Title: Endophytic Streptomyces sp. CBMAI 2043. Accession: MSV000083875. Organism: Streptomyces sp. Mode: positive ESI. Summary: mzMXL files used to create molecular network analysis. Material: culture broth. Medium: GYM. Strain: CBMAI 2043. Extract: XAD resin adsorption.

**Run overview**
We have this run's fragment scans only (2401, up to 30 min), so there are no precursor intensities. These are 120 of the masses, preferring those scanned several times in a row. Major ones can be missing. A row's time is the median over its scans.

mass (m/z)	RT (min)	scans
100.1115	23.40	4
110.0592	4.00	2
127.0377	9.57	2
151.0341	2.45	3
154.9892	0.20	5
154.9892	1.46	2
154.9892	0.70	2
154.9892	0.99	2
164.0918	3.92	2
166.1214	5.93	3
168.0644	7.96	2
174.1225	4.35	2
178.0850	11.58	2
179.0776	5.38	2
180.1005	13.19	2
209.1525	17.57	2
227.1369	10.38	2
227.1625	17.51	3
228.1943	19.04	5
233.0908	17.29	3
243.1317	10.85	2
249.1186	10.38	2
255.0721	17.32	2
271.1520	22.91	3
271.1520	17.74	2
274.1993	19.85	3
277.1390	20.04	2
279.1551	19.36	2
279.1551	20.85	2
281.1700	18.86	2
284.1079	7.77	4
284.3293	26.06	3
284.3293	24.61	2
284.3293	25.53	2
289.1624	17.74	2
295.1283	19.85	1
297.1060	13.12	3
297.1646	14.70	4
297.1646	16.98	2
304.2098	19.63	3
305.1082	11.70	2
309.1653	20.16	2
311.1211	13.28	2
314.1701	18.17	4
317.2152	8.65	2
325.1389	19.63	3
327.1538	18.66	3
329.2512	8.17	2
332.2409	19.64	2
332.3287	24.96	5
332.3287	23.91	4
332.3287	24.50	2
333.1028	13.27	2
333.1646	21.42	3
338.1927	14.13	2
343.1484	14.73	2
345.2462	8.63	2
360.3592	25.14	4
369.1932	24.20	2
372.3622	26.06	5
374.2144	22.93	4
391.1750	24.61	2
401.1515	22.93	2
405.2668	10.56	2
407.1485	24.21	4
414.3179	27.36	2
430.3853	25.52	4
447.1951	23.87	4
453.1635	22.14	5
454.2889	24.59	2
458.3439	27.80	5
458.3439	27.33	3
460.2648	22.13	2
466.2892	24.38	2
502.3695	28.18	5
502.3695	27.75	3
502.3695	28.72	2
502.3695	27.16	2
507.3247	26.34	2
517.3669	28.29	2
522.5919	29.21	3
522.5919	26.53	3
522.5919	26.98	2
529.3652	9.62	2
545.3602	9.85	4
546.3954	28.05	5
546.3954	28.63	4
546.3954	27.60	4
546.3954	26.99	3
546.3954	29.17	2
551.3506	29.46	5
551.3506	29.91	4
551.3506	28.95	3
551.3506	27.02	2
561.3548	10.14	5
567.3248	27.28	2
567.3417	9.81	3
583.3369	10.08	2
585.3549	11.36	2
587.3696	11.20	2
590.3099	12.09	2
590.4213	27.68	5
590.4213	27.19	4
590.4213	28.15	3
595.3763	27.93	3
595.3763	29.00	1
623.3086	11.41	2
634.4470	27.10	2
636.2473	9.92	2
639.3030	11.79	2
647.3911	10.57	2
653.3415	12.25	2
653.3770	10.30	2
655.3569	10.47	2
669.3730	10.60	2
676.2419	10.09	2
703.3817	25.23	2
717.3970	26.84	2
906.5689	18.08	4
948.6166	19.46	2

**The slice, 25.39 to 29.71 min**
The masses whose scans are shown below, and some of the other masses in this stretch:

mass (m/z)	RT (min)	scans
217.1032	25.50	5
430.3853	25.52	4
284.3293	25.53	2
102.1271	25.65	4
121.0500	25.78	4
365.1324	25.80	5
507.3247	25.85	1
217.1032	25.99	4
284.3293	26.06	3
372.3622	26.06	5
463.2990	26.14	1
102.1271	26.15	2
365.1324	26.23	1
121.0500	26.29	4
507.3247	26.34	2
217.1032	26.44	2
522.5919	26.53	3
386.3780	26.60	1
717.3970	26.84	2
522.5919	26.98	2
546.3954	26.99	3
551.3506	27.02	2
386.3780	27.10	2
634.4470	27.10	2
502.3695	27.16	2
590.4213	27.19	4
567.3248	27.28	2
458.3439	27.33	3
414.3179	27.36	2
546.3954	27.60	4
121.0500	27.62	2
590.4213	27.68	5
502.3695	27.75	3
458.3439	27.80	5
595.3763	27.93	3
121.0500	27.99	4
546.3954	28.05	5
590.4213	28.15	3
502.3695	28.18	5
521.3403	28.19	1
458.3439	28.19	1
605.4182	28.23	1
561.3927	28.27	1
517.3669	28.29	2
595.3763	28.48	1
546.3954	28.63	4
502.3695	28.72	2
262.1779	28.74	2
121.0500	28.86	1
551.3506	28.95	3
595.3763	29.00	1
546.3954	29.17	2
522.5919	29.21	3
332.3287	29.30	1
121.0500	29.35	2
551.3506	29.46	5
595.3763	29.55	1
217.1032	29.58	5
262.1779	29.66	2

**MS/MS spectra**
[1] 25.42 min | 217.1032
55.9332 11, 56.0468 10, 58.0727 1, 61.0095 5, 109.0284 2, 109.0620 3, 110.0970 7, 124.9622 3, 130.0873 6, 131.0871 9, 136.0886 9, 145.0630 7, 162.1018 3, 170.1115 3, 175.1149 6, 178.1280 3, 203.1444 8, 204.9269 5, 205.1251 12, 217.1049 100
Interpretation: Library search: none. Formula: undetermined.

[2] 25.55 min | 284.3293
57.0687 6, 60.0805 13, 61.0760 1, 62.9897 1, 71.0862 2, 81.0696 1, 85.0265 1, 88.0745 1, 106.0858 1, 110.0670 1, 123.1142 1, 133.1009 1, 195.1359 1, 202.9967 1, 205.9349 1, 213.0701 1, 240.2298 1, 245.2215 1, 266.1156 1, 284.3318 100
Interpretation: Likely cetrimonium, CCCCCCCCCCCCCCCC[N+](C)(C)C or a close isomer (C19H42N, [M]+). Class: Organonitrogen compounds. A better scan would help confirm this.
Peak formulas, by exact mass:
- 60.0805 = C3H10N+
- 71.0862 = C5H11+
- 284.3318 = C19H42N+ (precursor)

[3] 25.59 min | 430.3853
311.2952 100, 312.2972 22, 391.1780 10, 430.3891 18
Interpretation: [M]+ of C25H52NO4; a weak lead is bis(2-hydroxyethyl)-methyl-(2-octadecanoyloxyethyl)azanium, CCCCCCCCCCCCCCCCCC(=O)OCC[N+](C)(CCO)CCO or something close to it.
Peak formulas, by exact mass:
- 311.2952 = C20H39O2+
- 430.3891 = C25H52NO4+ (precursor)

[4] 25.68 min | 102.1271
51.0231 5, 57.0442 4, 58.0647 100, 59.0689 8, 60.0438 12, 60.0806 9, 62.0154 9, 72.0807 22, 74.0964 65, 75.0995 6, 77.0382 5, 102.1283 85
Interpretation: Tentatively Triethylamine, CCN(CC)CC (C6H15N, [M+H]+). Class: Organonitrogen compounds.
Peak formulas, by exact mass:
- 58.0647 = C3H8N+ (C3H8 lost)
- 60.0806 = C3H10N+ (C3H6 lost)
- 72.0807 = C4H10N+ (C2H6 lost)
- 74.0964 = C4H12N+ (C2H4 lost)
- 102.1283 = C6H16N+ (precursor)
Possible structures for C6H15N [M+H]+ (probability):
- Triethylamine, CCN(CC)CC (62%)
- other (38%)

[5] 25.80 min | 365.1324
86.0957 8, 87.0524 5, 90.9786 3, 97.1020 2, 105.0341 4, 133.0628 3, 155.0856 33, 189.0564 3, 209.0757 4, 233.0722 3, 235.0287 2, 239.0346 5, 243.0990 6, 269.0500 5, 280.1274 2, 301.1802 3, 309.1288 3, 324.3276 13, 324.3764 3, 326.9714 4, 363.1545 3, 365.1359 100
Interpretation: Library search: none. Formula: undetermined. Low-mass fragments fit 155.0856 C12H11+, 97.1020 C7H13+, 86.0957 C5H12N+.

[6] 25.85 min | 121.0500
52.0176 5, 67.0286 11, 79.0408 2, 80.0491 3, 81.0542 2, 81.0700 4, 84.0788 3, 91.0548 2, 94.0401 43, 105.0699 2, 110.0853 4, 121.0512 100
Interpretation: Tentatively Purine, c1ncc2nc[nH]c2n1 (C5H4N4, [M+H]+). A better scan would help confirm this.
Peak formulas, by exact mass:
- 52.0176 = C3H2N+ (C2H3N3 lost)
- 67.0286 = C3H3N2+ (C2H2N2 lost)
- 94.0401 = C4H4N3+ (HCN lost)
- 121.0512 = C5H5N4+ (precursor)
Possible structures for C5H4N4 [M+H]+ (probability):
- Purine, c1ncc2nc[nH]c2n1 (52%)
- 2,4,7,8-tetrazabicyclo[4.2.1]nona-1(8),2,4,6(9)-tetraene, C1=NC=Nc2cc1[nH]n2 (10%)
- 2-(1H-azirin-2-yl)-1,3,5-triazine, C1=C(c2ncncn2)N1 (3%)
- other (35%)

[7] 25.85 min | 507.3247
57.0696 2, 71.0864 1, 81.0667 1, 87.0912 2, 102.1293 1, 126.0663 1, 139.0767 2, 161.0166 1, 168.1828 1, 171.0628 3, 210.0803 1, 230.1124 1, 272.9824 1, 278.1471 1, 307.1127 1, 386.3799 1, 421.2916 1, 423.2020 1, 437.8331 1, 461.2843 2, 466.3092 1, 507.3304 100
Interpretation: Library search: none. Formula: undetermined. Low-mass fragments fit 126.0663 C5H8N3O+, 87.0912 C4H11N2+, 71.0864 C5H11+, 57.0696 C4H9+.

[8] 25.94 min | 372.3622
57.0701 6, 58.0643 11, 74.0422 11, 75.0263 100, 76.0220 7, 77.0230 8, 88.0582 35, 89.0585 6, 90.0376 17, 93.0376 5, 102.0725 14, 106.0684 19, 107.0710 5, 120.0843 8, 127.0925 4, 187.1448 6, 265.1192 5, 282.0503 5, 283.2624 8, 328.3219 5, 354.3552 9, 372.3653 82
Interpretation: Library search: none. Formula: undetermined. Low-mass fragments fit 77.0230 C2H5O3+, 58.0643 C3H8N+, 57.0701 C4H9+.

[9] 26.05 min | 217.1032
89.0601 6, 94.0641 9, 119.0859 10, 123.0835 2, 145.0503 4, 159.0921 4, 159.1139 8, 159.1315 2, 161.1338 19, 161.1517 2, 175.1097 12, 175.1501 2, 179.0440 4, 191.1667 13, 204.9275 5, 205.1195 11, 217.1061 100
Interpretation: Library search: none. Formula: undetermined. Low-mass fragments fit 119.0859 C9H11+, 89.0601 C4H9O2+.

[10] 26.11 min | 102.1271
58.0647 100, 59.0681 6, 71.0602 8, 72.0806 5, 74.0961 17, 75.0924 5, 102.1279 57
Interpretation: Likely Triethylamine, CCN(CC)CC (C6H15N, [M+H]+). Class: Organonitrogen compounds. A better scan would help confirm this.
Peak formulas, by exact mass:
- 58.0647 = C3H8N+ (C3H8 lost)
- 72.0806 = C4H10N+ (C2H6 lost)
- 74.0961 = C4H12N+ (C2H4 lost)
- 102.1279 = C6H16N+ (precursor)
Possible structures for C6H15N [M+H]+ (probability):
- Triethylamine, CCN(CC)CC (78%)
- other (22%)

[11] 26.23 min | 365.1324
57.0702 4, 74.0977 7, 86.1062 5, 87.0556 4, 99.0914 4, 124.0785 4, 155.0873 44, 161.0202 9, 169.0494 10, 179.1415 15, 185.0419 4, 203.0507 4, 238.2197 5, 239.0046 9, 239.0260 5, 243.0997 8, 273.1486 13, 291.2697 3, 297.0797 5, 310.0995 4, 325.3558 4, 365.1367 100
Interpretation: Tentative composition C20H22NaO5+.

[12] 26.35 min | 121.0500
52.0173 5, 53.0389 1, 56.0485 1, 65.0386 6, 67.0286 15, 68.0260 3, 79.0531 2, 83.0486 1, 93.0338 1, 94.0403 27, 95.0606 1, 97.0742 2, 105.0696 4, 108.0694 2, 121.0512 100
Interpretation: Tentatively Purine, c1ncc2nc[nH]c2n1 (C5H4N4, [M+H]+). A better scan would help confirm this.
Peak formulas, by exact mass:
- 52.0173 = C3H2N+ (C2H3N3 lost)
- 67.0286 = C3H3N2+ (C2H2N2 lost)
- 94.0403 = C4H4N3+ (HCN lost)
- 121.0512 = C5H5N4+ (precursor)
Possible structures for C5H4N4 [M+H]+ (probability):
- Purine, c1ncc2nc[nH]c2n1 (52%)
- 2,4,7,8-tetrazabicyclo[4.2.1]nona-1(8),2,4,6(9)-tetraene, C1=NC=Nc2cc1[nH]n2 (10%)
- 2-(1H-azirin-2-yl)-1,3,5-triazine, C1=C(c2ncncn2)N1 (3%)
- other (35%)

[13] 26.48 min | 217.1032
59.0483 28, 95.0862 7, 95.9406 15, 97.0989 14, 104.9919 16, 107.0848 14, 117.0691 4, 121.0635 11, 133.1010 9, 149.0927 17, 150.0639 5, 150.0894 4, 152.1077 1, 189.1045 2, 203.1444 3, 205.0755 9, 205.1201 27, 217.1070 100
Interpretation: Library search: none. Formula: undetermined. Low-mass fragments fit 133.1010 C10H13+, 117.0691 C9H9+, 107.0848 C8H11+.

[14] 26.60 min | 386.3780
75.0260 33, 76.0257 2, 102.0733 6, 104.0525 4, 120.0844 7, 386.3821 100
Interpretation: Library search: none. Formula candidates: C24H52NS+ 0.21.

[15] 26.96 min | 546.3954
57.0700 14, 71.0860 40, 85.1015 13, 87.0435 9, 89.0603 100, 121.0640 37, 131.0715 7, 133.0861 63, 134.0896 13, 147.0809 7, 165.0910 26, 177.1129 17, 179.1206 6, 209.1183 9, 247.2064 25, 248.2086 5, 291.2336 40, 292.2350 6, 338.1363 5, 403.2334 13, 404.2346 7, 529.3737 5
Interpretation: [M+NH4]+ of C29H52O8; a weak lead is CCCCCCCCCc1ccc(OCCOCCOCCOCCOCCOCCOCCO)cc1 or something close to it. Class: Benzene and substituted derivatives.
Peak formulas, by exact mass:
- 57.0700 = C4H9+
- 71.0860 = C5H11+
- 85.1015 = C6H13+
- 87.0435 = C4H7O2+
- 121.0640 = C8H9O+
- 147.0809 = C10H11O+
- 165.0910 = C10H13O2+
- 209.1183 = C12H17O3+
- 247.2064 = C17H27O+
- 291.2336 = C19H31O2+
- 403.2334 = C20H35O8+
- 529.3737 = C29H53O8+ (NH3 lost)
Possible structures for C29H52O8 [M+NH4]+ (probability):
- CCCCCCCCCc1ccc(OCCOCCOCCOCCOCCOCCOCCO)cc1 (22%)
- CCCCCCC(C)(C)c1ccc(OCCOCCOCCOCCOCCOCCOCCO)cc1 (18%)
- other (60%)

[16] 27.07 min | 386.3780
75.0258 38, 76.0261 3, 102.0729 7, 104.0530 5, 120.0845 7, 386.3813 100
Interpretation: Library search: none. Formula candidates: C24H52NS+ 0.18.

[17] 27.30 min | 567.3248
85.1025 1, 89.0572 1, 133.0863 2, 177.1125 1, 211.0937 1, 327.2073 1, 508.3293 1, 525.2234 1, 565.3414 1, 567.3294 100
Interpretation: Tentative composition C32H48NaO7+.
Peak formulas, by exact mass:
- 211.0937 = C9H16NaO4+
- 567.3294 = C32H48NaO7+ (precursor)

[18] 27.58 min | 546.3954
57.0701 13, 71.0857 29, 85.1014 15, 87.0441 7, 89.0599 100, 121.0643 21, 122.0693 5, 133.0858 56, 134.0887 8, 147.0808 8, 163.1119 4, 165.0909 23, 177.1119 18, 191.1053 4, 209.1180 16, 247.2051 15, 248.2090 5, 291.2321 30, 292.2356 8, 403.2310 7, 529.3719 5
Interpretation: [M+NH4]+ of C29H52O8; a weak lead is CCCCCCCCCc1ccc(OCCOCCOCCOCCOCCOCCOCCO)cc1 or something close to it. Class: Benzene and substituted derivatives.
Peak formulas, by exact mass:
- 57.0701 = C4H9+
- 71.0857 = C5H11+
- 85.1014 = C6H13+
- 87.0441 = C4H7O2+
- 121.0643 = C8H9O+
- 147.0808 = C10H11O+
- 163.1119 = C11H15O+
- 165.0909 = C10H13O2+
- 209.1180 = C12H17O3+
- 247.2051 = C17H27O+
- 291.2321 = C19H31O2+
- 403.2310 = C20H35O8+
- 529.3719 = C29H53O8+ (NH3 lost)
Possible structures for C29H52O8 [M+NH4]+ (probability):
- CCCCCCCCCc1ccc(OCCOCCOCCOCCOCCOCCOCCO)cc1 (22%)
- CCCCCCC(C)(C)c1ccc(OCCOCCOCCOCCOCCOCCOCCO)cc1 (18%)
- other (60%)

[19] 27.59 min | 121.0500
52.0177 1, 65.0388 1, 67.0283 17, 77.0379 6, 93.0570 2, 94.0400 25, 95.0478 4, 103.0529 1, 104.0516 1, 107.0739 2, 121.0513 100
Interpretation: Likely Purine, c1ncc2nc[nH]c2n1 (C5H4N4, [M+H]+).
Peak formulas, by exact mass:
- 52.0177 = C3H2N+ (C2H3N3 lost)
- 67.0283 = C3H3N2+ (C2H2N2 lost)
- 94.0400 = C4H4N3+ (HCN lost)
- 95.0478 = C4H5N3+•
- 121.0513 = C5H5N4+ (precursor)
Possible structures for C5H4N4 [M+H]+ (probability):
- Purine, c1ncc2nc[nH]c2n1 (83%)
- other (17%)

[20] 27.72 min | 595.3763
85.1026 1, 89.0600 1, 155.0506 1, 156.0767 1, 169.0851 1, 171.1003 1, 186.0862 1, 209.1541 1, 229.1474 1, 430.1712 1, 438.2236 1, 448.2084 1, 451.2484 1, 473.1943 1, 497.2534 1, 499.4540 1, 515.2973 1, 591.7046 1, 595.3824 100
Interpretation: Ion formula C31H56NaO9+; adduct and structure open. This ion alone may not settle the call.

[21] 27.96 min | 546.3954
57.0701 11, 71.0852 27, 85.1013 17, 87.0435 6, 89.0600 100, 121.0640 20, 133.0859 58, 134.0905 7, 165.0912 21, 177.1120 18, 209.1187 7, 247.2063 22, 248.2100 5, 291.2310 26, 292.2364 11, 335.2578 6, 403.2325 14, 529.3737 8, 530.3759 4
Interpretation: [M+NH4]+ of C29H52O8; a weak lead is CCCCCCCCCc1ccc(OCCOCCOCCOCCOCCOCCOCCO)cc1 or something close to it. Class: Benzene and substituted derivatives.
Peak formulas, by exact mass:
- 57.0701 = C4H9+
- 71.0852 = C5H11+
- 85.1013 = C6H13+
- 87.0435 = C4H7O2+
- 121.0640 = C8H9O+
- 165.0912 = C10H13O2+
- 247.2063 = C17H27O+
- 291.2310 = C19H31O2+
- 403.2325 = C20H35O8+
- 529.3737 = C29H53O8+ (NH3 lost)
Possible structures for C29H52O8 [M+NH4]+ (probability):
- CCCCCCCCCc1ccc(OCCOCCOCCOCCOCCOCCOCCO)cc1 (22%)
- CCCCCCC(C)(C)c1ccc(OCCOCCOCCOCCOCCOCCOCCO)cc1 (18%)
- other (60%)

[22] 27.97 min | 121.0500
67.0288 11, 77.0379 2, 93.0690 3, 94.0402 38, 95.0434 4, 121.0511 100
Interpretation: Likely Purine, c1ncc2nc[nH]c2n1 (C5H4N4, [M+H]+).
Peak formulas, by exact mass:
- 67.0288 = C3H3N2+ (C2H2N2 lost)
- 94.0402 = C4H4N3+ (HCN lost)
- 121.0511 = C5H5N4+ (precursor)
Possible structures for C5H4N4 [M+H]+ (probability):
- Purine, c1ncc2nc[nH]c2n1 (84%)
- other (16%)

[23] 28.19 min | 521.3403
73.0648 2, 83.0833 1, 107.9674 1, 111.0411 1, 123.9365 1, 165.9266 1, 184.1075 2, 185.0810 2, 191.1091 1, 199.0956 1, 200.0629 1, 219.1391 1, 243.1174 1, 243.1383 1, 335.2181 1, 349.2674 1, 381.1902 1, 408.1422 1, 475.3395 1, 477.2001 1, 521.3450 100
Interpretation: [M+Na]+ of C28H50O7; a weak lead is CCCCCCCCCCc1ccc(OCCOCCOCCOCCOCCOCCO)cc1 or something close to it. This ion alone may not settle the call.
Peak formulas, by exact mass:
- 73.0648 = C4H9O+
- 111.0411 = C4H8NaO2+
- 185.0810 = C9H13O4+
- 199.0956 = C10H15O4+
- 219.1391 = C14H19O2+
- 243.1383 = C16H19O2+
- 335.2181 = C18H32NaO4+
- 381.1902 = C18H30NaO7+
- 475.3395 = C27H48NaO5+ (CH2O2 lost)
- 521.3450 = C28H50NaO7+ (precursor)

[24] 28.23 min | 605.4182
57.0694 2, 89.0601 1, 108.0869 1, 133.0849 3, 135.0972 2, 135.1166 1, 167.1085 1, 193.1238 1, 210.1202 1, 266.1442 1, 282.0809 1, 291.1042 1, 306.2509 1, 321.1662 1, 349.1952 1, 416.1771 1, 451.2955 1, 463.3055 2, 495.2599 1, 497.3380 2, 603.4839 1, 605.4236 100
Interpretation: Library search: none. Formula: undetermined. Low-mass fragments fit 135.1166 C10H15+, 89.0601 C4H9O2+, 57.0694 C4H9+.

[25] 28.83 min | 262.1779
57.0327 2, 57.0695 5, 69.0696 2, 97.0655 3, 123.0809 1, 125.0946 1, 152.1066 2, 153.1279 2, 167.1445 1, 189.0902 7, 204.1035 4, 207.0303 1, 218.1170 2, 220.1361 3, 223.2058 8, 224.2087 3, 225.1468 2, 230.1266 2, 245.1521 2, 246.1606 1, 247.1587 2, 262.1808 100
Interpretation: Likely formula C16H23NO2 ([M+H]+, ion C16H24NO2+).

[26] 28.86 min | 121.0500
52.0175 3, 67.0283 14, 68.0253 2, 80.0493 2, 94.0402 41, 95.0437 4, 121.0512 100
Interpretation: Likely Purine, c1ncc2nc[nH]c2n1 (C5H4N4, [M+H]+).
Peak formulas, by exact mass:
- 52.0175 = C3H2N+ (C2H3N3 lost)
- 67.0283 = C3H3N2+ (C2H2N2 lost)
- 94.0402 = C4H4N3+ (HCN lost)
- 121.0512 = C5H5N4+ (precursor)
Possible structures for C5H4N4 [M+H]+ (probability):
- Purine, c1ncc2nc[nH]c2n1 (84%)
- other (16%)

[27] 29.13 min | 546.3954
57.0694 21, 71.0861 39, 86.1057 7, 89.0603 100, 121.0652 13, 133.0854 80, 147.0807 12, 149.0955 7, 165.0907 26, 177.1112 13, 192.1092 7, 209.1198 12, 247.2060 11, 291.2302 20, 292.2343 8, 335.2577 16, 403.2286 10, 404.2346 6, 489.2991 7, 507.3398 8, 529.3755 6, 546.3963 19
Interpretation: [M+NH4]+ of C29H52O8; a weak lead is CCCCCCCCCc1ccc(OCCOCCOCCOCCOCCOCCOCCO)cc1 or something close to it. Class: Benzene and substituted derivatives.
Peak formulas, by exact mass:
- 57.0694 = C4H9+
- 71.0861 = C5H11+
- 121.0652 = C8H9O+
- 147.0807 = C10H11O+
- 149.0955 = C10H13O+
- 165.0907 = C10H13O2+
- 209.1198 = C15H15N+•
- 247.2060 = C17H27O+
- 529.3755 = C29H53O8+ (NH3 lost)
- 546.3963 = C29H56NO8+ (precursor)
Possible structures for C29H52O8 [M+NH4]+ (probability):
- CCCCCCCCCc1ccc(OCCOCCOCCOCCOCCOCCOCCO)cc1 (21%)
- CCCCCCC(C)(C)c1ccc(OCCOCCOCCOCCOCCOCCOCCO)cc1 (18%)
- other (61%)

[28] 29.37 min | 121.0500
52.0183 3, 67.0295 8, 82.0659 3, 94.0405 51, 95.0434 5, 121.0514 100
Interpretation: Likely Purine, c1ncc2nc[nH]c2n1 (C5H4N4, [M+H]+).
Peak formulas, by exact mass:
- 52.0183 = C3H2N+ (C2H3N3 lost)
- 67.0295 = C3H3N2+ (C2H2N2 lost)
- 94.0405 = C4H4N3+ (HCN lost)
- 121.0514 = C5H5N4+ (precursor)
Possible structures for C5H4N4 [M+H]+ (probability):
- Purine, c1ncc2nc[nH]c2n1 (84%)
- other (16%)

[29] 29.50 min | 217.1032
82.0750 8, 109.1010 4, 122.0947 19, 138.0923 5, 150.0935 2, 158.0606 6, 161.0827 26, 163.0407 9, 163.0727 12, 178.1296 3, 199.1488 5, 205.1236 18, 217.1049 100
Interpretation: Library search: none. Formula: undetermined. Precursor loses 3 H2O to 163.0727.

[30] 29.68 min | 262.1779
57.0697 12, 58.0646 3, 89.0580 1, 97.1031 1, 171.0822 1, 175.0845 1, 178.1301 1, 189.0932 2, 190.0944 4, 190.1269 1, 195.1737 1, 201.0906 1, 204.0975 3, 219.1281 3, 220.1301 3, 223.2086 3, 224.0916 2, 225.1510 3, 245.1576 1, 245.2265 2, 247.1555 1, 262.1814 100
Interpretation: Ion formula C16H24NO2+; adduct and structure open.

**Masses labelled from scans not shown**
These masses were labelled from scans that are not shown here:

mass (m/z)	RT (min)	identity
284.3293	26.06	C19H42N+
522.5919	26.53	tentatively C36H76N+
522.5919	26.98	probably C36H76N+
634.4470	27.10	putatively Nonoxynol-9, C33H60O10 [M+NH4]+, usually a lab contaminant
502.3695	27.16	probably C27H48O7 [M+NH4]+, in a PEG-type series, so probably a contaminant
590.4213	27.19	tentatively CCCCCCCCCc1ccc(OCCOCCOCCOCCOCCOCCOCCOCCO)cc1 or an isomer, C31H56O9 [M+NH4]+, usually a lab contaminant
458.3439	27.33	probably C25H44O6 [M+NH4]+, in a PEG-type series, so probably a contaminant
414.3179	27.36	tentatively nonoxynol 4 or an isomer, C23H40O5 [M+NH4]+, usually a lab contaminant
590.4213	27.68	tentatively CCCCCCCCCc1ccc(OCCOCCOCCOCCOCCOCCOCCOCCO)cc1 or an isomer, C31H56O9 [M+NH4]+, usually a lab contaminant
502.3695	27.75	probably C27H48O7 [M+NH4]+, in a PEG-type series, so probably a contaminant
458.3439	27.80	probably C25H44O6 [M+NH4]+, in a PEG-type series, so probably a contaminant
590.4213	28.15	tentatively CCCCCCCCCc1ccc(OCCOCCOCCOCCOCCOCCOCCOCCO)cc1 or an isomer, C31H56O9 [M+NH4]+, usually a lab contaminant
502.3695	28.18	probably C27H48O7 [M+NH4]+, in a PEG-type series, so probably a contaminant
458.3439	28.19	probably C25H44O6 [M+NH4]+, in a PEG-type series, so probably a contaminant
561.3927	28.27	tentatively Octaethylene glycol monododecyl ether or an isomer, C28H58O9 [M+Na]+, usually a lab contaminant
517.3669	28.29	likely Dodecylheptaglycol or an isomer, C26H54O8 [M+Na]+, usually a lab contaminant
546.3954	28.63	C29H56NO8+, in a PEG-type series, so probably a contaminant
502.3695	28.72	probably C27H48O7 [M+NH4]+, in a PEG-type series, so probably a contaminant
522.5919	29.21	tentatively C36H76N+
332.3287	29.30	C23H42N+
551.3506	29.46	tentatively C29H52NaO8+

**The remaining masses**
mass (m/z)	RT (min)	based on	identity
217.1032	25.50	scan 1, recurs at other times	unknown (perhaps background, or a peak's tail)
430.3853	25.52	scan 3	tentatively bis(2-hydroxyethyl)-methyl-(2-octadecanoyloxyethyl)azanium or an isomer, C25H52NO4 [M]+, usually a lab contaminant
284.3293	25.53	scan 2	likely cetrimonium or an isomer, C19H42N [M]+, usually a lab contaminant
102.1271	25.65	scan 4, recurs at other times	tentatively Triethylamine, C6H15N [M+H]+, usually a lab contaminant (perhaps background, or a peak's tail)
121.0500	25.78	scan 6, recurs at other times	tentatively Purine, C5H4N4 [M+H]+ (perhaps background, or a peak's tail)
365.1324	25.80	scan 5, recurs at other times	unknown (perhaps background, or a peak's tail)
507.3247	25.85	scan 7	unknown
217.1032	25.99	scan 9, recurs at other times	unknown (perhaps background, or a peak's tail)
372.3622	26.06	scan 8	unknown
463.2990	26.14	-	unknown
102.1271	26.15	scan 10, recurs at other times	likely Triethylamine, C6H15N [M+H]+, usually a lab contaminant (perhaps background, or a peak's tail)
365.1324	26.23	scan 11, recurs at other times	tentatively C20H22NaO5+ (perhaps background, or a peak's tail)
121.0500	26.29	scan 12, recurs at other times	tentatively Purine, C5H4N4 [M+H]+ (perhaps background, or a peak's tail)
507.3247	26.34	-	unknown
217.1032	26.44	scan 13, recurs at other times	unknown (perhaps background, or a peak's tail)
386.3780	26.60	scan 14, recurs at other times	unknown (perhaps background, or a peak's tail)
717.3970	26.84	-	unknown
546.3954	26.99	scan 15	tentatively CCCCCCCCCc1ccc(OCCOCCOCCOCCOCCOCCOCCO)cc1 or an isomer, C29H52O8 [M+NH4]+, usually a lab contaminant
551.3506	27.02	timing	probably [M+Na]+ of the molecule that gives 546.3954 (tentatively CCCCCCCCCc1ccc(OCCOCCOCCOCCOCCOCCOCCO)cc1 or an isomer), usually a lab contaminant
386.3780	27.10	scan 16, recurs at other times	unknown (perhaps background, or a peak's tail)
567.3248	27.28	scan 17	tentatively C32H48NaO7+
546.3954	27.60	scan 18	tentatively CCCCCCCCCc1ccc(OCCOCCOCCOCCOCCOCCOCCO)cc1 or an isomer, C29H52O8 [M+NH4]+, usually a lab contaminant
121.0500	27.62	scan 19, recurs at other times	likely Purine, C5H4N4 [M+H]+ (perhaps background, or a peak's tail)
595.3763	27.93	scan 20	probably C31H56NaO9+
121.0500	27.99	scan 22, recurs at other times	likely Purine, C5H4N4 [M+H]+ (perhaps background, or a peak's tail)
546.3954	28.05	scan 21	tentatively CCCCCCCCCc1ccc(OCCOCCOCCOCCOCCOCCOCCO)cc1 or an isomer, C29H52O8 [M+NH4]+, usually a lab contaminant
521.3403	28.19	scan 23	tentatively CCCCCCCCCCc1ccc(OCCOCCOCCOCCOCCOCCO)cc1 or an isomer, C28H50O7 [M+Na]+, usually a lab contaminant
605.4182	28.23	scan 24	unknown
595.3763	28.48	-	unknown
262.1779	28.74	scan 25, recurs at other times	probably C16H23NO2 [M+H]+ (perhaps background, or a peak's tail)
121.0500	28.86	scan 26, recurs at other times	likely Purine, C5H4N4 [M+H]+ (perhaps background, or a peak's tail)
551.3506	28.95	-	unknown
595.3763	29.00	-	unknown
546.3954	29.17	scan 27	tentatively CCCCCCCCCc1ccc(OCCOCCOCCOCCOCCOCCOCCO)cc1 or an isomer, C29H52O8 [M+NH4]+, usually a lab contaminant
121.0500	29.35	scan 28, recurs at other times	likely Purine, C5H4N4 [M+H]+ (perhaps background, or a peak's tail)
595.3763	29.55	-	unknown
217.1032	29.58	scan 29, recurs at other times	unknown (perhaps background, or a peak's tail)
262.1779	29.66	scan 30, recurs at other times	probably C16H24NO2+ (perhaps background, or a peak's tail)

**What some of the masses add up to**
- At 26.99 min, 2 masses probably come from one molecule, tentatively CCCCCCCCCc1ccc(OCCOCCOCCOCCOCCOCCOCCO)cc1 or an isomer (C29H52O8), usually a lab contaminant: 546.3954 [M+NH4]+ and 551.3506 [M+Na]+.